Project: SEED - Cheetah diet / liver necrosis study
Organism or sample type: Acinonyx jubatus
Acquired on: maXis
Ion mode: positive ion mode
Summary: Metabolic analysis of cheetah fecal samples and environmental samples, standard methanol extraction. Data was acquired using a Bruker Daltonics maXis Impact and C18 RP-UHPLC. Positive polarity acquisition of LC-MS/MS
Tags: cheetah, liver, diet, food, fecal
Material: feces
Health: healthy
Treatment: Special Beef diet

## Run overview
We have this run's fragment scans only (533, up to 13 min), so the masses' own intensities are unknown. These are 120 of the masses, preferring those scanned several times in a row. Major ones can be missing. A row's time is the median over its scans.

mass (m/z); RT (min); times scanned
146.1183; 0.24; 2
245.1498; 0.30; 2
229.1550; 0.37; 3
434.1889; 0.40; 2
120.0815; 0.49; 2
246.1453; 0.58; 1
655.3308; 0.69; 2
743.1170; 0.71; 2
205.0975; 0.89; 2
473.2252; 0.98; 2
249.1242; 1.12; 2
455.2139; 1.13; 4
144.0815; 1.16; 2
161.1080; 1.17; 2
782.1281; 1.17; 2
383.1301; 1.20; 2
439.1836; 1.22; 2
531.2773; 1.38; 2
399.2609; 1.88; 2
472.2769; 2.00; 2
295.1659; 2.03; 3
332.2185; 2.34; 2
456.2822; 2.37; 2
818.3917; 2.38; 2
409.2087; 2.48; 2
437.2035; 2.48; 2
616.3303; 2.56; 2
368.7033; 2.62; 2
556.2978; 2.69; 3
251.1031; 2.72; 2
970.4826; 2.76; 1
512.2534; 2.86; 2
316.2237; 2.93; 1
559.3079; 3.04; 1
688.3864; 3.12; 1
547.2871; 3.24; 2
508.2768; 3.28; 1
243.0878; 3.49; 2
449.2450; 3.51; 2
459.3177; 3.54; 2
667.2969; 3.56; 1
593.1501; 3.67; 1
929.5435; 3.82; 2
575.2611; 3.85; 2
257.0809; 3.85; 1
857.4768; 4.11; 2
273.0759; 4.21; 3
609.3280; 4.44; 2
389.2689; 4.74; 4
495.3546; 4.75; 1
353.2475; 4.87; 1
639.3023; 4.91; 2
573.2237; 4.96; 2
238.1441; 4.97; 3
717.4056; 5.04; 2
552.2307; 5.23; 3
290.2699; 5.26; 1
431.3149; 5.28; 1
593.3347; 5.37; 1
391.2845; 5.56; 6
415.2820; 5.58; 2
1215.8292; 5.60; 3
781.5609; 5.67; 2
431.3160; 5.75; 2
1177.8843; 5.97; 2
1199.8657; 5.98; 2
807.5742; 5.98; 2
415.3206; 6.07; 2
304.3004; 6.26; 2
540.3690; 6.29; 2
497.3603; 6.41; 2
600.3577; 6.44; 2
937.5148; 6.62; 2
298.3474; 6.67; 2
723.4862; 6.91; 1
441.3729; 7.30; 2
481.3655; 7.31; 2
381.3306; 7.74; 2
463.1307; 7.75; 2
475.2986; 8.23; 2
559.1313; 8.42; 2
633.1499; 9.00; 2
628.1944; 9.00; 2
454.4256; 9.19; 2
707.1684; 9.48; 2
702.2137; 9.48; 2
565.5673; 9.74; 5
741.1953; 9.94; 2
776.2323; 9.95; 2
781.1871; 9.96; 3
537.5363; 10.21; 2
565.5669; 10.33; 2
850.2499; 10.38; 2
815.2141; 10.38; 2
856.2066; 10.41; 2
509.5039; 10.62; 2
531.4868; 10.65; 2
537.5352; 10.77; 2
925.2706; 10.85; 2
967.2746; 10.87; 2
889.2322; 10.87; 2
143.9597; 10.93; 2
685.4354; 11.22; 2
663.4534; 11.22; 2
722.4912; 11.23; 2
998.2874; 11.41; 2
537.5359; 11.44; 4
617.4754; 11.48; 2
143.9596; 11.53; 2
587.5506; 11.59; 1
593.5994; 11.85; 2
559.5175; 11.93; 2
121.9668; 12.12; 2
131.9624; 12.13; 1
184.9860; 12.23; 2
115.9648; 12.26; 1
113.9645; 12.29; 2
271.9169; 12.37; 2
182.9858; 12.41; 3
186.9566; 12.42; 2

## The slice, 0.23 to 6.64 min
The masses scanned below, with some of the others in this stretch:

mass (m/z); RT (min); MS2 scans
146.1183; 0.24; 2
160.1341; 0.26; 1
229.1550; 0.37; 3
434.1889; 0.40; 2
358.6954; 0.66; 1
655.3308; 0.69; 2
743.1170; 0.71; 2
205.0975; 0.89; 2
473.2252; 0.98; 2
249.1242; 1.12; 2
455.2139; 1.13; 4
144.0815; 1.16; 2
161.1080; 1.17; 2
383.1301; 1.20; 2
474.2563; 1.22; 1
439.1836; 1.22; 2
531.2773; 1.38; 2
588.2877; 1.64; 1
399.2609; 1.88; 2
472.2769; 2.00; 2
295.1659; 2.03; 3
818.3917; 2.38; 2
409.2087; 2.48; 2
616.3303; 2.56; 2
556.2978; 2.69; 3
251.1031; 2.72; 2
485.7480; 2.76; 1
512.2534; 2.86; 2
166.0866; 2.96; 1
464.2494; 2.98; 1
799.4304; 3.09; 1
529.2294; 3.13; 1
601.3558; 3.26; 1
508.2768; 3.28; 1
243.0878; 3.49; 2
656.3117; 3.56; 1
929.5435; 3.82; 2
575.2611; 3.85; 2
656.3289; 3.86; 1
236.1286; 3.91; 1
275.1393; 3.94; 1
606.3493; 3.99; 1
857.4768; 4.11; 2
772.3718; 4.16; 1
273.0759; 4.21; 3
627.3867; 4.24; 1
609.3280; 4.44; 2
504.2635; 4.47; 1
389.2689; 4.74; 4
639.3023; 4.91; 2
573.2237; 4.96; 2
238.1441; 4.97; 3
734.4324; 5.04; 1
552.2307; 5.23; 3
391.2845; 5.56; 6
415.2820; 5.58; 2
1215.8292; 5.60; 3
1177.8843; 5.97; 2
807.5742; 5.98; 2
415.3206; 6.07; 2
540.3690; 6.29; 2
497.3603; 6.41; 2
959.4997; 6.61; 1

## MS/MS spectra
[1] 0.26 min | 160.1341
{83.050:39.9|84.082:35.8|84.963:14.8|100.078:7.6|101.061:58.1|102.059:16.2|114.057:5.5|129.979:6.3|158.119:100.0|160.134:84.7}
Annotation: Ion formula C8H18NO2+; adduct and structure open. Confidence 1.00.
Fragment ions:
- 83.050 = C5H7O+
- 84.082 = C5H10N+
- 101.061 = C5H9O2+
- 160.134 = C8H18NO2+ precursor

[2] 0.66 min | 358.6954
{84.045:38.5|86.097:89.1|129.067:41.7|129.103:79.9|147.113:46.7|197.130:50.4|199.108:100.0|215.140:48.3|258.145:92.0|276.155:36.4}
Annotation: Small ions: 147.113 C6H15N2O2+, 129.103 C6H13N2O+, 86.097 C5H12N+, 84.045 C4H6NO+. Possible markers: 86.097 (leucine or isoleucine immonium), 84.045 (glutamate or glutamine fragment). No confident formula. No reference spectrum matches.

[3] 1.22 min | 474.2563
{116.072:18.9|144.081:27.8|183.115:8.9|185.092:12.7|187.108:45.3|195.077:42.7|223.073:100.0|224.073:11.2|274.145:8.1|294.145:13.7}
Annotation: Small ions: 144.081 C10H10N+, 116.072 C5H10NO2+. No confident formula. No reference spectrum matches.

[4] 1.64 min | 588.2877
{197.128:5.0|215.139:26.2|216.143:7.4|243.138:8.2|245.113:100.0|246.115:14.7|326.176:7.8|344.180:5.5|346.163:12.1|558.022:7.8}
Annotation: Likely formula C25H41N5O11 ([M+H]+, ion C25H42N5O11+). Confidence 0.98. Class: Polypeptides.
Structure candidates for C25H41N5O11 [M+H]+, most likely first:
- CCC(C)C(NC(=O)C(N)CCC(=O)O)C(=O)NC(C(=O)N1CCCC1C(=O)NC(CCC(=O)O)C(=O)O)C(C)O (in silico): 0.13
- CC(C)CC(NC(=O)C(N)CCC(=O)O)C(=O)NC(C(=O)N1CCCC1C(=O)NC(CCC(=O)O)C(=O)O)C(C)O (in silico): 0.06
- none of these: 0.81
Fragment ions:
- 215.139 = C10H19N2O3+
- 245.113 = C8H15N5O4+•
- 344.180 = C10H26N5O8+
- 346.163 = C14H24N3O7+

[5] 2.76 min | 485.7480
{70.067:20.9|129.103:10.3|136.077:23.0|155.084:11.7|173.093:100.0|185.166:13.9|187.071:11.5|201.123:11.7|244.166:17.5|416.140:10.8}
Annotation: Small ions: 173.093 C7H13N2O3+, 129.103 C6H13N2O+. No confident formula. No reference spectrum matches.

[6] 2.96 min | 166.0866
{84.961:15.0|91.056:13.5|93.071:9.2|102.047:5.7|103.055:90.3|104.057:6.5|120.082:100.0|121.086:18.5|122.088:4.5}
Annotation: Ion formula C9H12NO2+; adduct and structure open. Confidence 1.00. Class: Carboxylic acids and derivatives. May be an in-source fragment.
Fragment ions:
- 93.071 = C7H9+
- 103.055 = C8H7+
- 120.082 = C8H10N+

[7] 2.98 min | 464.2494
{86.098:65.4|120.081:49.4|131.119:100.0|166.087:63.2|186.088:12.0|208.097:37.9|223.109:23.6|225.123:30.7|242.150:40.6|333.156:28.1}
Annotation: Likely formula C22H33N5O6 ([M+H]+, ion C22H34N5O6+). Confidence 0.97.
Structure candidates for C22H33N5O6 [M+H]+, most likely first:
- CC(C)CC(N)C(=O)NC(CCC(N)=O)C(=O)NCC(=O)NC(Cc1ccccc1)C(=O)O (in silico): 0.19
- none of these: 0.81
Fragment ions:
- 120.081 = C8H10N+
- 131.119 = C6H15N2O+
- 166.087 = C9H12NO2+
- 186.088 = C7H12N3O3+
- 208.097 = C11H14NO3+
- 223.109 = C11H15N2O3+
- 225.123 = C9H15N5O2+•

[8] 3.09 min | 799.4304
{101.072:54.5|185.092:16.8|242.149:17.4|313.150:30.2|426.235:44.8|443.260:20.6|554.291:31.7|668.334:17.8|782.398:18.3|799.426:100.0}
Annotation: Small ions: 101.072 C4H9N2O+. No confident formula. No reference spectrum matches.

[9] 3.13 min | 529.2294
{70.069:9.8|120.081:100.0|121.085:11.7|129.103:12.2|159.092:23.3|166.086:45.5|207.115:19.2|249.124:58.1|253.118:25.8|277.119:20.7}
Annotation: Likely formula C26H32N4O8 ([M+H]+, ion C26H33N4O8+). Confidence 0.95. Class: Polypeptides.
Structure candidates for C26H32N4O8 [M+H]+, most likely first:
- NC(Cc1ccccc1)C(=O)NC(CCC(=O)O)C(=O)NC(CO)C(=O)NC(Cc1ccccc1)C(=O)O (in silico): 0.22
- none of these: 0.78
Fragment ions:
- 120.081 = C8H10N+
- 129.103 = C6H13N2O+
- 159.092 = C10H11N2+
- 166.086 = C9H12NO2+
- 249.124 = C13H17N2O3+
- 277.119 = C14H17N2O4+

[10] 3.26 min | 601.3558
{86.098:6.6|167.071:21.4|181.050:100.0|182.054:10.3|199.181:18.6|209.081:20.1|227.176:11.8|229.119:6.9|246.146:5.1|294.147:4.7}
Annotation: Likely formula C27H48N6O9 ([M+H]+, ion C27H49N6O9+). Confidence 0.95.
Fragment ions:
- 167.071 = C9H11O3+
- 181.050 = C9H9O4+
- 199.181 = C11H23N2O+
- 209.081 = C11H13O4+
- 227.176 = C12H23N2O2+
- 229.119 = C10H17N2O4+
- 246.146 = C10H20N3O4+
- 294.147 = C14H20N3O4+

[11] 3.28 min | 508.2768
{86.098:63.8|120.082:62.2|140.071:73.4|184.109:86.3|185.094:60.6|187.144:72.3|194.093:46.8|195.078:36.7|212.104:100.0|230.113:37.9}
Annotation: Likely formula C24H37N5O7 ([M+H]+, ion C24H38N5O7+). Confidence 0.95.
Structure candidates for C24H37N5O7 [M+H]+, most likely first:
- CC(C)CC(NC(=O)C(NC(=O)C(N)CCC(N)=O)C(C)O)C(=O)NC(Cc1ccccc1)C(=O)O (in silico): 0.18
- none of these: 0.82
Fragment ions:
- 86.098 = C5H12N+
- 120.082 = C8H10N+
- 140.071 = C7H10NO2+
- 184.109 = C8H14N3O2+
- 185.094 = C8H13N2O3+
- 187.144 = C9H19N2O2+
- 194.093 = C9H12N3O2+
- 195.078 = C9H11N2O3+
- 212.104 = C9H14N3O3+

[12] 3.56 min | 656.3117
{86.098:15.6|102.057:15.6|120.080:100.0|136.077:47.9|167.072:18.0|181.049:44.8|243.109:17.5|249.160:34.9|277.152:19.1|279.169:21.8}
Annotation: Small ions: 167.072 C9H11O3+, 136.077 C8H10NO+, 86.098 C5H12N+. Possible markers: 136.077 (tyrosine immonium), 86.098 (leucine or isoleucine immonium). No confident formula. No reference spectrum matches.

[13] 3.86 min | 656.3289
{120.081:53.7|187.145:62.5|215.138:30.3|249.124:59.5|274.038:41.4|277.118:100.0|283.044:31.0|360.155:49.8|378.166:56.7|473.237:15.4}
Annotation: Likely formula C33H45N5O9 ([M+H]+, ion C33H46N5O9+). Confidence 0.98.
Structure candidates for C33H45N5O9 [M+H]+, most likely first:
- CCC(C)C(NC(=O)C(NC(=O)C(CCC(=O)O)NC(=O)C(N)Cc1ccccc1)C(C)O)C(=O)NC(Cc1ccccc1)C(=O)O (in silico): 0.12
- CC(C)CC(NC(=O)C(NC(=O)C(CCC(=O)O)NC(=O)C(N)Cc1ccccc1)C(C)O)C(=O)NC(Cc1ccccc1)C(=O)O (in silico): 0.07
- none of these: 0.81
Fragment ions:
- 120.081 = C8H10N+
- 187.145 = C9H19N2O2+
- 249.124 = C13H17N2O3+
- 360.155 = C15H24N2O8+•
- 378.166 = C18H24N3O6+
- 473.237 = C30H33O5+

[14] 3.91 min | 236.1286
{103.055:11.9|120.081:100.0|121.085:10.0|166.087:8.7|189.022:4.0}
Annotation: [M+H]+ of Phe-C4:0 (C13H17NO3); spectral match. CCCC(=O)NC(Cc1ccccc1)C(=O)O.
Fragment ions:
- 103.055 = C8H7+
- 120.081 = C8H10N+ phenylalanine immonium
- 166.087 = C9H12NO2+ from *NC(Cc1ccccc1)C(=O)O

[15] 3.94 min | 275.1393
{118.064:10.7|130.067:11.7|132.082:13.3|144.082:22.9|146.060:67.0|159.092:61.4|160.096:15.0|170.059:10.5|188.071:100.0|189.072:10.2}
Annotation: C15H18N2O3, seen as [M+H]+. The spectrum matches C4:0 N-Acyl Tryptophan, CCCC(=O)NC(Cc1c[nH]c2ccccc12)C(=O)O (MSI level 2).
Fragment ions:
- 132.082 = C9H10N+ from *Cc1c[nH]c2ccccc12
- 144.082 = C10H10N+
- 146.060 = C9H8NO+
- 159.092 = C10H11N2+ tryptophan immonium
- 188.071 = C11H10NO2+ from *C(Cc1c[nH]c2ccccc12)C(=O)O

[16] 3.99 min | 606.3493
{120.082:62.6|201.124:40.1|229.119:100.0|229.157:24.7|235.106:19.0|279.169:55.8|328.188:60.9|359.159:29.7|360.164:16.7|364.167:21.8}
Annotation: Likely formula C30H47N5O8 ([M+H]+, ion C30H48N5O8+). Confidence 0.98.
Fragment ions:
- 120.082 = C8H10N+
- 201.124 = C9H17N2O3+
- 229.119 = C10H17N2O4+
- 229.157 = C11H21N2O3+
- 328.188 = C15H26N3O5+
- 360.164 = C14H24N4O7+•

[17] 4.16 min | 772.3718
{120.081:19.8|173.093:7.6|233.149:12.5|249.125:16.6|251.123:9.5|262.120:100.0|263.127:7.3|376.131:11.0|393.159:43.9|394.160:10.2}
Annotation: Small ions: 173.093 C7H13N2O3+, 120.081 C8H10N+. Possible markers: 120.081 (phenylalanine immonium). No confident formula. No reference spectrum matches.

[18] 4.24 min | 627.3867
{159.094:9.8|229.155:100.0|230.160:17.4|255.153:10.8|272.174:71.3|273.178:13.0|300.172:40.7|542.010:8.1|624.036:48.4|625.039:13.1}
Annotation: Likely formula C33H50N6O6 ([M+H]+, ion C33H51N6O6+). Confidence 0.98. Class: Polypeptides.
Fragment ions:
- 300.172 = C17H22N3O2+

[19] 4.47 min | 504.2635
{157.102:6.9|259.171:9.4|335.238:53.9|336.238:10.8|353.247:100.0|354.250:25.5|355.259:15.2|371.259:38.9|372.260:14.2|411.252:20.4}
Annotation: Best ion formula, uncertain: C24H42NO8S+. Another ion of the same compound would help confirm this.

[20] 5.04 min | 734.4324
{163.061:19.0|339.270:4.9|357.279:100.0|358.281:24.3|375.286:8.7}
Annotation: Likely formula C36H60O14 ([M+NH4]+, ion C36H64NO14+). Confidence 0.81. Class: Steroids and steroid derivatives.
Structure candidates for C36H60O14 [M+NH4]+, most likely first:
- CC(CCC(=O)O)C1CCC2C3C(O)CC4CC(OC5OC(CO)C(OC6OC(CO)C(O)C(O)C6O)C(O)C5O)CCC4(C)C3CCC12C (in silico): 0.08
- CC(CCC(=O)O)C1CCC2C3C(O)CC4CC(OC5OC(CO)C(O)C(OC6OC(CO)C(O)C(O)C6O)C5O)CCC4(C)C3CCC12C (in silico): 0.03
- CC(CCC(=O)O)C1CCC2C3C(O)CC4CC(OC5OC(COC6OC(CO)C(O)C(O)C6O)C(O)C(O)C5O)CCC4(C)C3CCC12C (in silico): 0.03
- none of these: 0.86
Fragment ions:
- 163.061 = C6H11O5+
- 339.270 = C24H35O+
- 357.279 = C24H37O2+

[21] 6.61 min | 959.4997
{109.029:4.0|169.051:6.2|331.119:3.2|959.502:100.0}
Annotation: Likely formula C49H76O17 ([M+Na]+, ion C49H76NaO17+). Another ion of the same compound would help confirm this. Confidence 0.90.
Fragment ions:
- 109.029 = C6H5O2+
- 169.051 = C8H9O4+
- 331.119 = C18H19O6+
- 959.502 = C49H76NaO17+ precursor

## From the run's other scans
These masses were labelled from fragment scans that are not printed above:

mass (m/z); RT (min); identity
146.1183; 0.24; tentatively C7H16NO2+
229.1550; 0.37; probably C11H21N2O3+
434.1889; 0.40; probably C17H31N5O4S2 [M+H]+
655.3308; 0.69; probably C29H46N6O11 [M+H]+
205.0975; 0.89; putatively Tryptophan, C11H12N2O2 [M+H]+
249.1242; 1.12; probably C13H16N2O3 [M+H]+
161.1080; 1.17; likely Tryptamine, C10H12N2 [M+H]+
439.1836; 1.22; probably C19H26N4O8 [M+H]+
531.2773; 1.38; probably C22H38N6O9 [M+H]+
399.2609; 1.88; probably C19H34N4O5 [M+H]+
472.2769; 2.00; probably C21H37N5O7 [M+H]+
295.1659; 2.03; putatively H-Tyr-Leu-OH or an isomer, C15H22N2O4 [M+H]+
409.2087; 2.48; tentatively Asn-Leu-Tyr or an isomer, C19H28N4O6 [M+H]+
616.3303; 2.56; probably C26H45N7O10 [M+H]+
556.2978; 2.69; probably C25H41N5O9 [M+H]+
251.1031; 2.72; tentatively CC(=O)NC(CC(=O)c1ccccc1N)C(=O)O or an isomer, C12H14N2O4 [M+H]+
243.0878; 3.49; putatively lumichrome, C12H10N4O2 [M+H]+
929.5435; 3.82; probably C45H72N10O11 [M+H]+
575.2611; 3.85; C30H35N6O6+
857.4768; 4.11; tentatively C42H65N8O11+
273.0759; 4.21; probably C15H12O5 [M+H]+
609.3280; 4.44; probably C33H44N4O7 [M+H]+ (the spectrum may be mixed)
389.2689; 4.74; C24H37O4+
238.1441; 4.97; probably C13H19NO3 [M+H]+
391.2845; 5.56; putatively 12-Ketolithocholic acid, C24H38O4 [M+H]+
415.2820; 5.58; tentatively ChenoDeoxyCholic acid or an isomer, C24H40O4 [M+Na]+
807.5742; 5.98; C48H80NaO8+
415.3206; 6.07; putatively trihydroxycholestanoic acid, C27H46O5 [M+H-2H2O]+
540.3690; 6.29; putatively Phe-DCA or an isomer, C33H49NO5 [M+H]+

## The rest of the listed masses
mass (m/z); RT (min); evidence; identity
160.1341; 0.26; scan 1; C8H18NO2+
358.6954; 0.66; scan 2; unassigned
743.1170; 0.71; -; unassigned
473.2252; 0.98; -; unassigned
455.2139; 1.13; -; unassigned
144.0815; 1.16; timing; probably [M+H-NH3]+ of the molecule that gives 161.1080 (likely Tryptamine)
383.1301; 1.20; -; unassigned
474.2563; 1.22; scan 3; unassigned
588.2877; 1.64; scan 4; probably C25H41N5O11 [M+H]+
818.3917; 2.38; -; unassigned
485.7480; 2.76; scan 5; unassigned
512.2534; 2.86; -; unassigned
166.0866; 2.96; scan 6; C9H12NO2+
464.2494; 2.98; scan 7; probably C22H33N5O6 [M+H]+
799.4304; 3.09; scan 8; unassigned
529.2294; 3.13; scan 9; probably C26H32N4O8 [M+H]+
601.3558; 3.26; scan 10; probably C27H48N6O9 [M+H]+
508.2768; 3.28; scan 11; probably C24H37N5O7 [M+H]+
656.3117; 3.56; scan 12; unassigned
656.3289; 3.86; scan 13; probably C33H45N5O9 [M+H]+
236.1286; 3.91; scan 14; putatively Phe-C4:0, C13H17NO3 [M+H]+
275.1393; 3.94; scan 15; putatively C4:0 N-Acyl Tryptophan, C15H18N2O3 [M+H]+
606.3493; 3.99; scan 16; probably C30H47N5O8 [M+H]+
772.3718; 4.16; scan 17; unassigned
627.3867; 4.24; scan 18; probably C33H50N6O6 [M+H]+
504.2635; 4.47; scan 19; tentatively C24H42NO8S+
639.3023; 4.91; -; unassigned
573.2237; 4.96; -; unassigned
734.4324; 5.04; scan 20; probably C36H60O14 [M+NH4]+
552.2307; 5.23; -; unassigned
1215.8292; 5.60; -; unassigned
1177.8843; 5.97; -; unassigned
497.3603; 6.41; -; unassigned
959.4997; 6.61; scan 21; probably C49H76O17 [M+Na]+

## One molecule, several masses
- At 1.17 min, 2 masses probably come from one molecule, likely Tryptamine (C10H12N2): 161.1080 [M+H]+ and 144.0815 [M+H-NH3]+.